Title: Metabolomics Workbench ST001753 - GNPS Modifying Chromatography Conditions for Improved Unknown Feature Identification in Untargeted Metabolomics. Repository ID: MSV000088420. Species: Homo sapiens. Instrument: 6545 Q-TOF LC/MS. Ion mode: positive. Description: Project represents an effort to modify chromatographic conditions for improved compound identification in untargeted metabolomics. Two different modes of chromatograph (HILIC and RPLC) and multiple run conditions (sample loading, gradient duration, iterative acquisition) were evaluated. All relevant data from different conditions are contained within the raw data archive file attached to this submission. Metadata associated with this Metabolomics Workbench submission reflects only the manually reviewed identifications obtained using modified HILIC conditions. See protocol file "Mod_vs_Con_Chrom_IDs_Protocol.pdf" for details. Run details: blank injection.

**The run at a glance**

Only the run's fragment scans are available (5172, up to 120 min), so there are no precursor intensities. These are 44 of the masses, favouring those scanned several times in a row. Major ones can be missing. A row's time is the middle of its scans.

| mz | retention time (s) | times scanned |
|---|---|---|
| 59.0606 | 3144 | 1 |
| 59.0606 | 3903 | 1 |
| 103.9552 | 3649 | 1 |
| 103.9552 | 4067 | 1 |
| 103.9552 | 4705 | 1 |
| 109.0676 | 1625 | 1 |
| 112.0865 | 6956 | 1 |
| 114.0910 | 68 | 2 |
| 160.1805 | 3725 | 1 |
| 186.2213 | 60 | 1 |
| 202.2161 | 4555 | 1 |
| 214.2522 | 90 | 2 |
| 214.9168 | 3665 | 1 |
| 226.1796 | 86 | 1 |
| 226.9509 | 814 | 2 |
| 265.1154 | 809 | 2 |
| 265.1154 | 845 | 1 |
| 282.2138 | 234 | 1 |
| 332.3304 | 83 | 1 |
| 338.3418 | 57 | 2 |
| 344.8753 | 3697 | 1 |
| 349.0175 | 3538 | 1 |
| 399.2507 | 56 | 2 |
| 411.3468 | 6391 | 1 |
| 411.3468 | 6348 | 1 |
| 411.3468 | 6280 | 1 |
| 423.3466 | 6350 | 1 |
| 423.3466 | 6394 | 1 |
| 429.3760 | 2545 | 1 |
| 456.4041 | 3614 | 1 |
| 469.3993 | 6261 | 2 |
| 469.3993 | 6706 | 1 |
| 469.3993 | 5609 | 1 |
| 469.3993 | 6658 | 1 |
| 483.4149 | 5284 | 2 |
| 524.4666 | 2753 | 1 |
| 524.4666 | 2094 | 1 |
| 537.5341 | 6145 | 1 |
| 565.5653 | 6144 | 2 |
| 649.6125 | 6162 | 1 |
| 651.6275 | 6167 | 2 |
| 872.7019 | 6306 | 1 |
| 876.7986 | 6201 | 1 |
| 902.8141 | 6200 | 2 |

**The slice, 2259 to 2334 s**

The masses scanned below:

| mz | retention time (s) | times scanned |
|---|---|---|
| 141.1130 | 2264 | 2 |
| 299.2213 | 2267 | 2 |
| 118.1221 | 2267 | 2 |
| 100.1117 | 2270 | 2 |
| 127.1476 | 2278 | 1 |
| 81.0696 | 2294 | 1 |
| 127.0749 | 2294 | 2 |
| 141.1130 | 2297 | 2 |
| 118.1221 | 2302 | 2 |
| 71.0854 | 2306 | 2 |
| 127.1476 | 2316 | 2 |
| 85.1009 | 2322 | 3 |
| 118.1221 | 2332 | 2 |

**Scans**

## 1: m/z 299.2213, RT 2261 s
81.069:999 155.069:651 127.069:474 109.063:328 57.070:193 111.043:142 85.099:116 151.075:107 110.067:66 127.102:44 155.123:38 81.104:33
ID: Tentative composition C17H31O4+. This spectrum alone may not be enough to confirm it.

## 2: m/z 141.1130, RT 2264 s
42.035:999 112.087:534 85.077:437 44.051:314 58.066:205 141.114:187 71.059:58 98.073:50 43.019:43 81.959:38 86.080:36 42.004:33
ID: Tentative composition C6H13N4+. Another ion of the same compound would help confirm this.

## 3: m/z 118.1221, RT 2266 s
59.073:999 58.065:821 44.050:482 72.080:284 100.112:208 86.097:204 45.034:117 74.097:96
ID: [M+H]+ of C6H15NO, probably N,N-Diethylethanolamine, CCN(CC)CCO. Confidence 0.80. Likely class: Organonitrogen compounds.
Structure candidates for C6H15NO [M+H]+, most likely first: N,N-Diethylethanolamine, CCN(CC)CCO: 0.80; none of these: 0.20
Peaks: 44.050: C2H6N+ (loss of C4H10O); 45.034: C2H5O+ (loss of C4H11N); 58.065: C3H8N+ (loss of C3H8O); 72.080: C4H10N+ (loss of C2H6O); 74.097: C4H12N+ (loss of C2H4O); 86.097: C5H12N+ (loss of CH4O); 100.112: C6H14N+ (loss of H2O)

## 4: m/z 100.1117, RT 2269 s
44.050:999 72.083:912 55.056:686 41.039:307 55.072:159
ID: Tentative composition C6H14N+. This scan alone may not settle the call. Much of the strong signal is not assigned to this ion.

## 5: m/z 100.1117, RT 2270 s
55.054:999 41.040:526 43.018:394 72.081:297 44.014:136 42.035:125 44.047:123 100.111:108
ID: Ion C6H14N+, likely [M+H]+ of C6H13N; structure open. This scan alone may not settle the call. Confidence 0.89.
Structure candidates for C6H13N [M+H]+, most likely first: CC1CCCCN1: 0.21; 4-Methylpiperidine, CC1CCNCC1: 0.06; Hexamethyleneimine, C1CCCNCC1: 0.04; Cyclohexylamine, NC1CCCCC1: 0.04; none of these: 0.65
Peaks: 42.035: C2H4N+ (loss of C4H10); 55.054: C4H7+ (loss of C2H7N); 72.081: C4H10N+ (loss of C2H4)

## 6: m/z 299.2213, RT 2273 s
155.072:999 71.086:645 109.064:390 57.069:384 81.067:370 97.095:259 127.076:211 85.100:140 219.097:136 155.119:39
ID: Tentative composition C17H31O4+. This spectrum alone may not be enough to confirm it. Confidence 0.73.
Peaks: 57.069: C4H9+; 71.086: C5H11+; 85.100: C6H13+; 109.064: C7H9O+; 127.076: C7H11O2+

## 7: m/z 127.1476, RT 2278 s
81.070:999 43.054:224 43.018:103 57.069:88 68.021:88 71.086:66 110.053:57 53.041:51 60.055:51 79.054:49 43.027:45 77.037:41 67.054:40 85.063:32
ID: Ion formula C9H19+; adduct and structure open. Much of the strong signal is not assigned to this ion.

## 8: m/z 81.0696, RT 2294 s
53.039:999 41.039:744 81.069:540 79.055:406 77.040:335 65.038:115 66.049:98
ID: Tentative composition C6H9+. Confidence 0.73.
Peaks: 41.039: C3H5+ (loss of C3H4); 53.039: C4H5+ (loss of C2H4); 65.038: C5H5+ (loss of CH4); 81.069: precursor

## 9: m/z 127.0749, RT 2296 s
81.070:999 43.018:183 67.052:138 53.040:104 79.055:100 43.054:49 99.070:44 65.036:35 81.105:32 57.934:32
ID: Ion C7H11O2+, likely [M+H]+ of C7H10O2; structure open. Confidence 0.89.
Peaks: 43.018: C2H3O+ (loss of C5H8O); 43.054: C3H7+ (loss of C4H4O2); 79.055: C6H7+ (loss of CH4O2); 81.070: C6H9+ (loss of CH2O2)

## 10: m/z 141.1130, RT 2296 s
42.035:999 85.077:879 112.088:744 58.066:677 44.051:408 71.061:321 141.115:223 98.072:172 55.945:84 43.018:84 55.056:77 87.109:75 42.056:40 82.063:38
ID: Tentative composition C6H13N4+. Another ion of the same compound would help confirm this. Confidence 0.71.
Peaks: 44.051: C2H6N+ (loss of C4H7N3); 58.066: C3H8N+ (loss of C3H5N3); 71.061: C3H7N2+ (loss of C3H6N2); 98.072: C4H8N3+ (loss of C2H5N); 112.088: C5H10N3+ (loss of CH3N); 141.115: precursor

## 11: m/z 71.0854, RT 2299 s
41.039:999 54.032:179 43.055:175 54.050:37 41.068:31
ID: Ion formula C5H11+; adduct and structure open. Confidence 1.00.
Peaks: 41.039: C3H5+ (loss of C2H6); 43.055: C3H7+ (loss of C2H4)

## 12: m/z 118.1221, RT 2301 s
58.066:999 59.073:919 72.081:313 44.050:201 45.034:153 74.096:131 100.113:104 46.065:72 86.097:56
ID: [M+H]+ of C6H15NO, probably N,N-Diethylethanolamine, CCN(CC)CCO. Confidence 0.80. Likely class: Organonitrogen compounds.
Structure candidates for C6H15NO [M+H]+, most likely first: N,N-Diethylethanolamine, CCN(CC)CCO: 0.80; none of these: 0.20
Peaks: 44.050: C2H6N+ (loss of C4H10O); 45.034: C2H5O+ (loss of C4H11N); 46.065: C2H8N+ (loss of C4H8O); 58.066: C3H8N+ (loss of C3H8O); 72.081: C4H10N+ (loss of C2H6O); 74.096: C4H12N+ (loss of C2H4O); 86.097: C5H12N+ (loss of CH4O); 100.113: C6H14N+ (loss of H2O)

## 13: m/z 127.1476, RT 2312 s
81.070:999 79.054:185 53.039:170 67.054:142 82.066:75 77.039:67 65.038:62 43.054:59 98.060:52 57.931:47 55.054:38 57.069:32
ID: Ion formula C9H19+; adduct and structure open. Much of the strong signal is not assigned to this ion.

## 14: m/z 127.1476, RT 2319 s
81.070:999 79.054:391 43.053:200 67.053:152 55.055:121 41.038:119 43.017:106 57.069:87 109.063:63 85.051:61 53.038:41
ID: Ion formula C9H19+; adduct and structure open. Much of the strong signal is not assigned to this ion.

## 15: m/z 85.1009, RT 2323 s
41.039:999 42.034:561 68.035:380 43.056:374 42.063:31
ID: Ion formula C6H13+; adduct and structure open. Much of the strong signal is not assigned to this ion.

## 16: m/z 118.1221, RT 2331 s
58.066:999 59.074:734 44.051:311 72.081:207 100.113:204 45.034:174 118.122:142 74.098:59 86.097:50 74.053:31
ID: [M+H]+ of C6H15NO, probably N,N-Diethylethanolamine, CCN(CC)CCO. Confidence 0.80. Likely class: Organonitrogen compounds.
Structure candidates for C6H15NO [M+H]+, most likely first: N,N-Diethylethanolamine, CCN(CC)CCO: 0.80; none of these: 0.20
Peaks: 45.034: C2H5O+ (loss of C4H11N); 58.066: C3H8N+ (loss of C3H8O); 72.081: C4H10N+ (loss of C2H6O); 86.097: C5H12N+ (loss of CH4O); 100.113: C6H14N+ (loss of H2O); 118.122: precursor

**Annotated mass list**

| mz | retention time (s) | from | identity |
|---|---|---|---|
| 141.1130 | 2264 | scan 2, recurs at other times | tentatively C6H13N4+ (perhaps background, or a peak's tail) |
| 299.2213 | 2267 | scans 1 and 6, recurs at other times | tentatively C17H31O4+ (perhaps background, or a peak's tail) |
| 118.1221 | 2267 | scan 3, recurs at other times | likely N,N-Diethylethanolamine, C6H15NO [M+H]+, usually a lab contaminant (perhaps background, or a peak's tail) |
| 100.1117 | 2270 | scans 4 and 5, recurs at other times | probably C6H13N [M+H]+ (perhaps background, or a peak's tail) |
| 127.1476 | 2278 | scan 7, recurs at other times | probably C9H19+ (the spectrum may be mixed) (perhaps background, or a peak's tail) |
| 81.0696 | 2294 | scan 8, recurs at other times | tentatively C6H9+ (perhaps background, or a peak's tail) |
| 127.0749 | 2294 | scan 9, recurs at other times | probably C7H10O2 [M+H]+ (perhaps background, or a peak's tail) |
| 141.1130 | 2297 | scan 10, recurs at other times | tentatively C6H13N4+ (perhaps background, or a peak's tail) |
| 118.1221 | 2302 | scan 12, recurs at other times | likely N,N-Diethylethanolamine, C6H15NO [M+H]+, usually a lab contaminant (perhaps background, or a peak's tail) |
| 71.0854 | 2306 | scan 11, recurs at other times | C5H11+ (perhaps background, or a peak's tail) |
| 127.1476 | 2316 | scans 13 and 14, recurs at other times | probably C9H19+ (the spectrum may be mixed) (perhaps background, or a peak's tail) |
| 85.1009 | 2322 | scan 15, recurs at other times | probably C6H13+ (the spectrum may be mixed) (perhaps background, or a peak's tail) |
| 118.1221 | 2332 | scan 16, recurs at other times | likely N,N-Diethylethanolamine, C6H15NO [M+H]+, usually a lab contaminant (perhaps background, or a peak's tail) |